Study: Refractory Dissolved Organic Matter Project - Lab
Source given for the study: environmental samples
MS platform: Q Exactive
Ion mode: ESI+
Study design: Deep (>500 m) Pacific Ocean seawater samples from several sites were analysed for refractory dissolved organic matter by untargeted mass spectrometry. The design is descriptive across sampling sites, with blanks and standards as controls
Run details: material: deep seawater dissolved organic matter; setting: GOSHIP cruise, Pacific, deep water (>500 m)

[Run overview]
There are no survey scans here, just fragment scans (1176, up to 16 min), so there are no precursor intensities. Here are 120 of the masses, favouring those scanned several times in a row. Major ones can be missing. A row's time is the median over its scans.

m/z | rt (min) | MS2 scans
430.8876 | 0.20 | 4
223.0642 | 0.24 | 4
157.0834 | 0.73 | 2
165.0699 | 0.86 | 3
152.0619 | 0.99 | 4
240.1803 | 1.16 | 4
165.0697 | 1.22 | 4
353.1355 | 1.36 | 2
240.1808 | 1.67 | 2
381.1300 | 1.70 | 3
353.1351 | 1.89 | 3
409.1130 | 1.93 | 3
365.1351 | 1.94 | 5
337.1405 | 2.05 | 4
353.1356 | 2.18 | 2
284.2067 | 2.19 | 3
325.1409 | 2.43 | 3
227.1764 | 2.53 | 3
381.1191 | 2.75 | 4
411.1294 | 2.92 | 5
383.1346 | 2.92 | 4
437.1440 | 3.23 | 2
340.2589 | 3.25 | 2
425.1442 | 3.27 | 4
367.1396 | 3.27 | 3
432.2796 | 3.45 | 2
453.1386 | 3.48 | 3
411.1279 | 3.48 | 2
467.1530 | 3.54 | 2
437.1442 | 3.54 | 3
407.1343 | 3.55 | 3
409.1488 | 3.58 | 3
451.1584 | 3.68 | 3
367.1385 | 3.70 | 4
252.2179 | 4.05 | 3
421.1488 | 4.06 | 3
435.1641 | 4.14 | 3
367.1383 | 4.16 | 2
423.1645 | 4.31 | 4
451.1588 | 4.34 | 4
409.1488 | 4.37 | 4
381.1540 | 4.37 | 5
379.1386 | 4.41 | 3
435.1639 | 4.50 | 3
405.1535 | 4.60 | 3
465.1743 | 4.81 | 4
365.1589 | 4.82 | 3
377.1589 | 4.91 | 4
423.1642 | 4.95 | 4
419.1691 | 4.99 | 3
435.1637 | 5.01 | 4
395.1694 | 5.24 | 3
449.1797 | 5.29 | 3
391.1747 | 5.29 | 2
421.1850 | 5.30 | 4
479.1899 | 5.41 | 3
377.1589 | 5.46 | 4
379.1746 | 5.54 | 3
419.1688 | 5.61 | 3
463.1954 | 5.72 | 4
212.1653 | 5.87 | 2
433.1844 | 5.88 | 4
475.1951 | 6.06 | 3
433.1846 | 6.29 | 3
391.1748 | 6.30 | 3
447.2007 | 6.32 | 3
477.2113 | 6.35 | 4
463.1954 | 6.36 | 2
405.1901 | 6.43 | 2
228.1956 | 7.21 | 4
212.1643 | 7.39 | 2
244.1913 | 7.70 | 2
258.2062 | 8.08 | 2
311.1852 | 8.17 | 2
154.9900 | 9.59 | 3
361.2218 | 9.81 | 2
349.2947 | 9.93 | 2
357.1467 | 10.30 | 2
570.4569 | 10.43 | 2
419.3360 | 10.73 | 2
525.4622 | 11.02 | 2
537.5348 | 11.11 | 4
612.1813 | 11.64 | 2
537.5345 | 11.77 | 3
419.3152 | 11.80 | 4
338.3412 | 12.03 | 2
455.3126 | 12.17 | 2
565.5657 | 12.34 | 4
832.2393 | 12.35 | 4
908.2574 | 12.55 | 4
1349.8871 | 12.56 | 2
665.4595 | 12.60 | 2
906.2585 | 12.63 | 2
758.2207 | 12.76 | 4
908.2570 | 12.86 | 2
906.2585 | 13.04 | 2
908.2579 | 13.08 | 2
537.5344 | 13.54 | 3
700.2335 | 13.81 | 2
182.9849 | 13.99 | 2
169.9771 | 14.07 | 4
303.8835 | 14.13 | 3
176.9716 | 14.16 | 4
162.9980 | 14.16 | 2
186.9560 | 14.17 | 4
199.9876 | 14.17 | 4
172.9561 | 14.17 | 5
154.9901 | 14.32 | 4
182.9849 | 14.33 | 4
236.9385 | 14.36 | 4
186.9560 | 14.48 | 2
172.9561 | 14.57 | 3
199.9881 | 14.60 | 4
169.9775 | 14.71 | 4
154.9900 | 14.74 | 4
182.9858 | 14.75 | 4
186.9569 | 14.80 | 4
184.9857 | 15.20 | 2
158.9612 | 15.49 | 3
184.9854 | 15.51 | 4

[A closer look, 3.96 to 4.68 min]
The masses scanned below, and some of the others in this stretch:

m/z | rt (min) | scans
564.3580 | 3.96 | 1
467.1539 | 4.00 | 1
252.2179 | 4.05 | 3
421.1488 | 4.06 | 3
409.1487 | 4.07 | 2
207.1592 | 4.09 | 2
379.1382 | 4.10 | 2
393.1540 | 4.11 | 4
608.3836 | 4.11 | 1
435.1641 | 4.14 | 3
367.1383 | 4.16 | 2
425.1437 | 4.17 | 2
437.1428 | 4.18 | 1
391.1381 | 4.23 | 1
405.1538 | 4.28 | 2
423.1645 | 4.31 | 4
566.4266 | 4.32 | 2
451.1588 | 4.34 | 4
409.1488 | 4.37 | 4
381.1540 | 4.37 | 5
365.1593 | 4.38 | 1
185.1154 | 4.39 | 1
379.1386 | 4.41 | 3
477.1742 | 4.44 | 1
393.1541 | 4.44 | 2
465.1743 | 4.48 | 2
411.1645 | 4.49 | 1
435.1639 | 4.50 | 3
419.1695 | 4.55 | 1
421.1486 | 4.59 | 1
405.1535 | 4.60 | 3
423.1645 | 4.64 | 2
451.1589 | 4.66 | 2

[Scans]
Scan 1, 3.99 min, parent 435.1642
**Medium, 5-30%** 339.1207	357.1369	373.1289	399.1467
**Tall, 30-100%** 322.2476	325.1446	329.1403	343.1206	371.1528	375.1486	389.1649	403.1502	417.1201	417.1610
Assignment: No confident match or formula.

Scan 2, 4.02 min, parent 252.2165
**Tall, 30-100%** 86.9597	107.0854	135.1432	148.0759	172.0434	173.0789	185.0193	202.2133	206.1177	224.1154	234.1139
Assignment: Best ion formula, uncertain: C12H30NO4+. A better scan would help confirm this.

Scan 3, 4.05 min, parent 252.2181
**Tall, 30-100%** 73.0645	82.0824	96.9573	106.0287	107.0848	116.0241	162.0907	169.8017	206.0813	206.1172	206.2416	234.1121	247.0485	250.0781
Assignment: Best ion formula, uncertain: C12H30NO4+. A better scan would help confirm this.

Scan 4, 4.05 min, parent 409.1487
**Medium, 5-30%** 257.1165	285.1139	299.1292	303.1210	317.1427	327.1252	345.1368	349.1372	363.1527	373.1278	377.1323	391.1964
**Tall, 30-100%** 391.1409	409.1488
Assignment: Best ion formula, uncertain: C20H25O9+.

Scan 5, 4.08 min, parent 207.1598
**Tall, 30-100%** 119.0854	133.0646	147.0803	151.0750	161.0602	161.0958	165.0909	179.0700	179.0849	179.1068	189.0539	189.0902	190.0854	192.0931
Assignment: Best ion formula, uncertain: C10H23O4+. A better scan would help confirm this.

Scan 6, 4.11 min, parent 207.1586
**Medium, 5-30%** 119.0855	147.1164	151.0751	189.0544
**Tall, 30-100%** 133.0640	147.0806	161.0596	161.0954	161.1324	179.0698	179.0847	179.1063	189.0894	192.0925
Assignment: Best ion formula, uncertain: C10H23O4+. A better scan would help confirm this.

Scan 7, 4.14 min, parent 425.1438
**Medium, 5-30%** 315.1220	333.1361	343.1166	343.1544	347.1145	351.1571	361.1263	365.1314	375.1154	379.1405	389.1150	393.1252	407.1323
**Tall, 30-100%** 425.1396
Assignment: Precursor loses H2O to 407.1323, CH2O2 + H2O to 361.1263.

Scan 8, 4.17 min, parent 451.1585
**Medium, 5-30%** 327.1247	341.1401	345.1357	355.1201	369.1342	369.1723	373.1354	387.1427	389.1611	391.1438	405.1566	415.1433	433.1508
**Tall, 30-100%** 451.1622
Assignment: Precursor loses CH2O2 + H2O to 387.1427.

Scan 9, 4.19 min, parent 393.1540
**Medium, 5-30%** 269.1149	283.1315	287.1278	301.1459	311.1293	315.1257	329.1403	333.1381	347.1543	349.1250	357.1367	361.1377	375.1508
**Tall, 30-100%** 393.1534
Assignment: Composition C20H25O8+; not identified further. A better scan would help confirm this.

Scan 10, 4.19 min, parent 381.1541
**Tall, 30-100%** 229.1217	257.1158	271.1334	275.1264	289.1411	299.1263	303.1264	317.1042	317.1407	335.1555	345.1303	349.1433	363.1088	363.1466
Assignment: No confident match or formula.

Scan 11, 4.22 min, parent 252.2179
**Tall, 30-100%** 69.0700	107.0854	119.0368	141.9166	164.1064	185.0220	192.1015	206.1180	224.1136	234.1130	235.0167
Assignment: Best ion formula, uncertain: C12H30NO4+. A better scan would help confirm this.

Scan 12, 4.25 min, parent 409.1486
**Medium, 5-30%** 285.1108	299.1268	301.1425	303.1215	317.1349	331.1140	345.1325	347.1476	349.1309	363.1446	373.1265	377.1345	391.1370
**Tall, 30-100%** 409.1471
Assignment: Likely formula C20H24O9 ([M+H]+, ion C20H25O9+).
Chance of each structure for C20H24O9 [M+H]+: Eurycomanone, C=C1C(O)C2(O)OCC34C(CC5C(C)=CC(=O)C(O)C5(C)C23)OC(=O)C(O)C14O, p=0.10; CC1C(=O)OC2C(O)C34C5CC(C(C)(C)C)C36CC(=O)OC6OC4(C(=O)O5)C12O, p=0.08; CC1=CC(=O)C(O)C2(C)C1CC1OC(=O)C(O)C3(O)C(C)C4(O)C(=O)OCC13C42, p=0.03; other, p=0.79
Peak assignments: m/z 285.1108 C17H17O4+ loss of C3H8O5; m/z 299.1268 C18H19O4+ loss of C2H6O5; m/z 301.1425 C18H21O4+ loss of C2H4O5; m/z 303.1215 C17H19O5+ loss of C3H6O4; m/z 345.1325 C19H21O6+ loss of CH2O2 + H2O; m/z 347.1476 C19H23O6+ loss of CH2O3; m/z 373.1265 C20H21O7+ loss of 2 H2O; m/z 391.1370 C20H23O8+ loss of H2O; m/z 409.1471 C20H25O9+ precursor

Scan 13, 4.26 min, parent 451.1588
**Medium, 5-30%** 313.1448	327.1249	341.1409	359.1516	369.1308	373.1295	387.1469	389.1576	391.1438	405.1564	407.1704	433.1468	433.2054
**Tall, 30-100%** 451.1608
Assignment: Composition C22H27O10+; not identified further. A better scan would help confirm this.

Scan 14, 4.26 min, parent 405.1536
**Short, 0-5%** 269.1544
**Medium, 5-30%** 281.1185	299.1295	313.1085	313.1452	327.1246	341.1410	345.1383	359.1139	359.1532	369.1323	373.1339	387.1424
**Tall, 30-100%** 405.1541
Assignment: Precursor loses H2O to 387.1424, 2 H2O to 369.1323.

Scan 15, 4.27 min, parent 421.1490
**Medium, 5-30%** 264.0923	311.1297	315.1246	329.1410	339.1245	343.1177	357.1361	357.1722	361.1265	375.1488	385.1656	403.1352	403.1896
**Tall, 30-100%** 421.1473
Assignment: Composition C21H25O9+; not identified further.

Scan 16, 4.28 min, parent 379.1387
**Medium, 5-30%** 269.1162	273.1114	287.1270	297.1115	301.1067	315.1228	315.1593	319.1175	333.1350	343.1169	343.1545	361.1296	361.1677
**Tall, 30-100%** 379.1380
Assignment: Best ion formula, uncertain: C19H23O8+.
Peak assignments: m/z 269.1162 C17H17O3+ loss of C2H6O5; m/z 273.1114 C16H17O4+ loss of C3H6O4; m/z 287.1270 C17H19O4+ loss of C2H4O4; m/z 297.1115 C18H17O4+; m/z 301.1067 C17H17O5+ loss of C2H6O3; m/z 315.1228 C18H19O5+ loss of CH2O2 + H2O; m/z 319.1175 C17H19O6+ loss of C2H4O2; m/z 343.1169 C19H19O6+ loss of 2 H2O; m/z 379.1380 C19H23O8+ precursor

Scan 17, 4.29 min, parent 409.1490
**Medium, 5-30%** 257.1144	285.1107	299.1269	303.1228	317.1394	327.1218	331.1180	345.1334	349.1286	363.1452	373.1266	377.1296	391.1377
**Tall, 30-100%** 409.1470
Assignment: Likely formula C20H24O9 ([M+H]+, ion C20H25O9+).
Peak assignments: m/z 285.1107 C17H17O4+ loss of C3H8O5; m/z 299.1269 C18H19O4+ loss of C2H6O5; m/z 303.1228 C17H19O5+ loss of C3H6O4; m/z 327.1218 C19H19O5+; m/z 331.1180 C18H19O6+ loss of C2H6O3; m/z 345.1334 C19H21O6+ loss of CH2O2 + H2O; m/z 349.1286 C18H21O7+ loss of C2H4O2; m/z 373.1266 C20H21O7+ loss of 2 H2O; m/z 391.1377 C20H23O8+ loss of H2O; m/z 409.1470 C20H25O9+ precursor

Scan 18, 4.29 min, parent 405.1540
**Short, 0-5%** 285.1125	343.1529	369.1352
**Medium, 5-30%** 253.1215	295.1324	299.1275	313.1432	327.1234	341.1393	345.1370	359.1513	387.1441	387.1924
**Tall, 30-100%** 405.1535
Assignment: Best ion formula, uncertain: C21H25O8+. This spectrum alone may not be enough to confirm it.
Peak assignments: m/z 253.1215 C17H17O2+ loss of C4H8O6; m/z 285.1125 C17H17O4+ loss of C4H8O4; m/z 295.1324 C19H19O3+ loss of C2H6O5; m/z 299.1275 C18H19O4+ loss of C3H6O4; m/z 313.1432 C19H21O4+ loss of C2H4O4; m/z 343.1529 C20H23O5+ loss of CH2O3; m/z 387.1441 C21H23O7+ loss of H2O; m/z 405.1535 C21H25O8+ precursor

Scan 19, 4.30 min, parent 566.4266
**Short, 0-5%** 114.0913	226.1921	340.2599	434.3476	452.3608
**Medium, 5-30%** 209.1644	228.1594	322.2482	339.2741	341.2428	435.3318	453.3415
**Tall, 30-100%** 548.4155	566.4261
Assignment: [M+H]+ of C30H55N5O5; best candidate, uncertain: O=C1CCCCCNC(=O)CCCCCNC(=O)CCCCCNC(=O)CCCCCNC(=O)CCCCCN1.
Chance of each structure for C30H55N5O5 [M+H]+: O=C1CCCCCNC(=O)CCCCCNC(=O)CCCCCNC(=O)CCCCCNC(=O)CCCCCN1, p=0.57; other, p=0.43
Peak assignments: m/z 114.0913 C6H12NO+; m/z 209.1644 C12H21N2O+; m/z 228.1594 C12H22NO3+; m/z 322.2482 C18H32N3O2+; m/z 339.2741 C18H35N4O2+; m/z 341.2428 C18H33N2O4+; m/z 435.3318 C24H43N4O3+ loss of C6H13NO2; m/z 453.3415 C24H45N4O4+ loss of C6H11NO; m/z 548.4155 C30H54N5O4+ loss of H2O; m/z 566.4261 C30H56N5O5+ precursor

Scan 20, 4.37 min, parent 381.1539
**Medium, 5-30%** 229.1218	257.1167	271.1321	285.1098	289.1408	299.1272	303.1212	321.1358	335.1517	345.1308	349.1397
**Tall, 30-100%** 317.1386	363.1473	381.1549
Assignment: Likely formula C19H24O8 ([M+H]+, ion C19H25O8+).
Peak assignments: m/z 229.1218 C15H17O2+ loss of C4H8O6; m/z 257.1167 C16H17O3+ loss of C3H8O5; m/z 271.1321 C17H19O3+ loss of C2H6O5; m/z 285.1098 C17H17O4+; m/z 289.1408 C17H21O4+ loss of C2H4O4; m/z 299.1272 C18H19O4+; m/z 303.1212 C17H19O5+ loss of C2H6O3; m/z 317.1386 C18H21O5+ loss of CH2O2 + H2O; m/z 345.1308 C19H21O6+ loss of 2 H2O; m/z 381.1549 C19H25O8+ precursor

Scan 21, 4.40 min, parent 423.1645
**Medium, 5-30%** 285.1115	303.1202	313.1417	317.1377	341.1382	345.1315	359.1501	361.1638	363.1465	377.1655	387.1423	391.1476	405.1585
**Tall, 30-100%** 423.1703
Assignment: Precursor loses 2 H2O to 387.1423.

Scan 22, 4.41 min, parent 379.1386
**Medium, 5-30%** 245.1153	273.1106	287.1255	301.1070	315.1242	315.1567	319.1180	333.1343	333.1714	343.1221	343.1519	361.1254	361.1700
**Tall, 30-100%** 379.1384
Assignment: Best ion formula, uncertain: C19H23O8+.
Peak assignments: m/z 245.1153 C15H17O3+ loss of C4H6O5; m/z 273.1106 C16H17O4+ loss of C3H6O4; m/z 287.1255 C17H19O4+ loss of C2H4O4; m/z 301.1070 C17H17O5+ loss of C2H6O3; m/z 319.1180 C17H19O6+ loss of C2H4O2; m/z 361.1254 C19H21O7+ loss of H2O; m/z 379.1384 C19H23O8+ precursor

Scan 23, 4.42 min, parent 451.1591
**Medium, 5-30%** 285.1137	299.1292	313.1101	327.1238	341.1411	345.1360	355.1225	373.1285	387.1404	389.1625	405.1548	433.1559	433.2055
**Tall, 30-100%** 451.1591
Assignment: Composition C22H27O10+; not identified further. A better scan would help confirm this.

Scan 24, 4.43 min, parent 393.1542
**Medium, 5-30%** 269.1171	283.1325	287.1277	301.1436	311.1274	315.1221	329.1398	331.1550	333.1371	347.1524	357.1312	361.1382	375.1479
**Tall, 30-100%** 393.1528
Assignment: Likely formula C20H24O8 ([M+H]+, ion C20H25O8+).
Peak assignments: m/z 269.1171 C17H17O3+ loss of C3H8O5; m/z 283.1325 C18H19O3+ loss of C2H6O5; m/z 287.1277 C17H19O4+ loss of C3H6O4; m/z 301.1436 C18H21O4+ loss of C2H4O4; m/z 311.1274 C19H19O4+; m/z 315.1221 C18H19O5+ loss of C2H6O3; m/z 357.1312 C20H21O6+ loss of 2 H2O; m/z 393.1528 C20H25O8+ precursor

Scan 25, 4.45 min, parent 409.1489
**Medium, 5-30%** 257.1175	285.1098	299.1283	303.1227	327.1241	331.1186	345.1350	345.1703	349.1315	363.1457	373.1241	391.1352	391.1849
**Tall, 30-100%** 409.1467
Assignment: Composition C20H25O9+; not identified further. A better scan would help confirm this.

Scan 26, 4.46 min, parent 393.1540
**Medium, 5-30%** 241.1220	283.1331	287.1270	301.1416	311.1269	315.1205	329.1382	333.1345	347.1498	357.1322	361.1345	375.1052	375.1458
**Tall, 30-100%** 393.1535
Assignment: Likely formula C20H24O8 ([M+H]+, ion C20H25O8+).
Peak assignments: m/z 241.1220 C16H17O2+ loss of C4H8O6; m/z 283.1331 C18H19O3+ loss of C2H6O5; m/z 287.1270 C17H19O4+ loss of C3H6O4; m/z 301.1416 C18H21O4+ loss of C2H4O4; m/z 311.1269 C19H19O4+; m/z 315.1205 C18H19O5+ loss of C2H6O3; m/z 329.1382 C19H21O5+ loss of CH2O2 + H2O; m/z 357.1322 C20H21O6+ loss of 2 H2O; m/z 393.1535 C20H25O8+ precursor

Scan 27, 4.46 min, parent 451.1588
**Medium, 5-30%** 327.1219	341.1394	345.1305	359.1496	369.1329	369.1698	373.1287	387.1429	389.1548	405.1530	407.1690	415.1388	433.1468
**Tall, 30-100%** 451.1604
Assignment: Composition C22H27O10+; not identified further.
Peak assignments: m/z 327.1219 C19H19O5+ loss of C3H8O5; m/z 345.1305 C19H21O6+ loss of C3H6O4; m/z 369.1329 C21H21O6+; m/z 373.1287 C20H21O7+ loss of C2H6O3; m/z 387.1429 C21H23O7+ loss of CH2O2 + H2O; m/z 405.1530 C21H25O8+ loss of CH2O2; m/z 407.1690 C21H27O8+ loss of CO2; m/z 415.1388 C22H23O8+ loss of 2 H2O; m/z 433.1468 C22H25O9+ loss of H2O; m/z 451.1604 C22H27O10+ precursor

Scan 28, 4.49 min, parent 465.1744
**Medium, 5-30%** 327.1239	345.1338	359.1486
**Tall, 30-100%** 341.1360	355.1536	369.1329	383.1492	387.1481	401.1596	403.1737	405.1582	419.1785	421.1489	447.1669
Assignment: No confident match or formula.

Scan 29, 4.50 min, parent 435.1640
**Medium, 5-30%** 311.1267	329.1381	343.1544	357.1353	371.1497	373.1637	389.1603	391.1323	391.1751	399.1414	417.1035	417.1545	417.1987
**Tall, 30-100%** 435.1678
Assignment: Formula candidates: C23H23N4O5+, score 0.17. Precursor loses 2 H2O to 399.1414.

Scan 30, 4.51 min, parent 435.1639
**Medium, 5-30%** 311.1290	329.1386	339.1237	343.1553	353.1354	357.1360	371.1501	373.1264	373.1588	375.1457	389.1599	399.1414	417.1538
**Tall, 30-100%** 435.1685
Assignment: Formula candidates: C23H23N4O5+, score 0.14. Precursor loses H2O to 417.1538, 2 H2O to 399.1414.

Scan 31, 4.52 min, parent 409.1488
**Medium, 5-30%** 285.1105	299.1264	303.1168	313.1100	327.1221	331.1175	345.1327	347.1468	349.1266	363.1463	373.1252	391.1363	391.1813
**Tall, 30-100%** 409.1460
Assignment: Likely formula C20H24O9 ([M+H]+, ion C20H25O9+).
Peak assignments: m/z 285.1105 C17H17O4+ loss of C3H8O5; m/z 299.1264 C18H19O4+ loss of C2H6O5; m/z 327.1221 C19H19O5+; m/z 331.1175 C18H19O6+ loss of C2H6O3; m/z 345.1327 C19H21O6+ loss of CH2O2 + H2O; m/z 347.1468 C19H23O6+ loss of CH2O3; m/z 349.1266 C18H21O7+ loss of C2H4O2; m/z 373.1252 C20H21O7+ loss of 2 H2O; m/z 391.1363 C20H23O8+ loss of H2O; m/z 409.1460 C20H25O9+ precursor

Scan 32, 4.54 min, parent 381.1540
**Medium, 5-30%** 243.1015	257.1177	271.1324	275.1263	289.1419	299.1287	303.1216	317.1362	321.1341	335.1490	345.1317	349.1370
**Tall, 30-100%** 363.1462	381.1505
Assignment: Likely formula C19H24O8 ([M+H]+, ion C19H25O8+).
Peak assignments: m/z 243.1015 C15H15O3+ loss of C4H10O5; m/z 271.1324 C17H19O3+ loss of C2H6O5; m/z 275.1263 C16H19O4+ loss of C3H6O4; m/z 289.1419 C17H21O4+ loss of C2H4O4; m/z 303.1216 C17H19O5+ loss of C2H6O3; m/z 317.1362 C18H21O5+ loss of CH2O2 + H2O; m/z 335.1490 C18H23O6+ loss of CH2O2; m/z 345.1317 C19H21O6+ loss of 2 H2O; m/z 381.1505 C19H25O8+ precursor

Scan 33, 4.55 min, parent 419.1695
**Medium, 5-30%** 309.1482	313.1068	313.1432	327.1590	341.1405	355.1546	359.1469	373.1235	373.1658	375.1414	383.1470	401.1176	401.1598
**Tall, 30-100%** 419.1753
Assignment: Precursor loses 2 H2O to 383.1470, C2H4O2 to 359.1469.

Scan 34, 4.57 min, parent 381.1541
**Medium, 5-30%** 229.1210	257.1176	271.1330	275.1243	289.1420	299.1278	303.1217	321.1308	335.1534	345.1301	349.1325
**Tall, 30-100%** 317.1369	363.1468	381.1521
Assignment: Likely formula C19H24O8 ([M+H]+, ion C19H25O8+).
Peak assignments: m/z 229.1210 C15H17O2+ loss of C4H8O6; m/z 257.1176 C16H17O3+ loss of C3H8O5; m/z 271.1330 C17H19O3+ loss of C2H6O5; m/z 289.1420 C17H21O4+ loss of C2H4O4; m/z 299.1278 C18H19O4+; m/z 303.1217 C17H19O5+ loss of C2H6O3; m/z 317.1369 C18H21O5+ loss of CH2O2 + H2O; m/z 321.1308 C17H21O6+ loss of C2H4O2; m/z 345.1301 C19H21O6+ loss of 2 H2O; m/z 381.1521 C19H25O8+ precursor

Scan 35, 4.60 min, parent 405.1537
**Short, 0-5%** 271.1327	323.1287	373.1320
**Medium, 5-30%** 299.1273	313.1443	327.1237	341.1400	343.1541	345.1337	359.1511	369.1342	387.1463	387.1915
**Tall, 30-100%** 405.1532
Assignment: Best ion formula, uncertain: C21H25O8+. A better scan would help confirm this.

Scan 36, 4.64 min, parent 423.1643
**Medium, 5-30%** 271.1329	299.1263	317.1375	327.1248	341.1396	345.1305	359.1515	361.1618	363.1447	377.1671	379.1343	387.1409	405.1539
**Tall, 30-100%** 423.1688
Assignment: Precursor loses H2O to 405.1539, 2 H2O to 387.1409.

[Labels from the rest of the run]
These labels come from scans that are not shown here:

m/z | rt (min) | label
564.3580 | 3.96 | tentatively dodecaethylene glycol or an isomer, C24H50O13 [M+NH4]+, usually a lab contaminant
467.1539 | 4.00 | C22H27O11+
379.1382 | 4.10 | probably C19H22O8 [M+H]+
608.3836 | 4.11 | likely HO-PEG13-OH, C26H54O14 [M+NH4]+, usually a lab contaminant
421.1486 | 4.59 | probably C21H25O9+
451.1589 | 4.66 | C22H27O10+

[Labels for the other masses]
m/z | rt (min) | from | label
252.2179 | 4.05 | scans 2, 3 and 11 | tentatively C12H30NO4+
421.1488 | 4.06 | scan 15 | probably C21H25O9+
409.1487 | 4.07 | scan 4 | tentatively C20H25O9+
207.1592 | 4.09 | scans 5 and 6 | tentatively C10H23O4+
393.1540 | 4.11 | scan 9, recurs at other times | probably C20H25O8+ (perhaps background, or a peak's tail)
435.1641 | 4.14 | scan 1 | not assigned
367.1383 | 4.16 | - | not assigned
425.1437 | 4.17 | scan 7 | not assigned
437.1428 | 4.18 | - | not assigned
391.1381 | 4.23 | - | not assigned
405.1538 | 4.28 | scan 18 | tentatively C21H25O8+
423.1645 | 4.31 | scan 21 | not assigned
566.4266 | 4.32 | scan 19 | tentatively O=C1CCCCCNC(=O)CCCCCNC(=O)CCCCCNC(=O)CCCCCNC(=O)CCCCCN1, C30H55N5O5 [M+H]+, usually a lab contaminant
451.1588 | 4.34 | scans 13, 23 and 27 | probably C22H27O10+
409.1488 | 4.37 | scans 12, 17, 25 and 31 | probably C20H24O9 [M+H]+
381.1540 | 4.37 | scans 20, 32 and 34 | probably C19H24O8 [M+H]+
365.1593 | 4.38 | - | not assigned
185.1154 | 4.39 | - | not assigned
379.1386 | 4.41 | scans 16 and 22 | tentatively C19H23O8+
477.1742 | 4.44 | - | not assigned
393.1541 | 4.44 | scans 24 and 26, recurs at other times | probably C20H24O8 [M+H]+ (perhaps background, or a peak's tail)
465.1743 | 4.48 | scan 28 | not assigned
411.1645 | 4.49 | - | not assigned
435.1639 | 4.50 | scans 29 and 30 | not assigned
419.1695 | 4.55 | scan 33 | not assigned
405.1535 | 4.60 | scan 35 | tentatively C21H25O8+
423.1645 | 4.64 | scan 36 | not assigned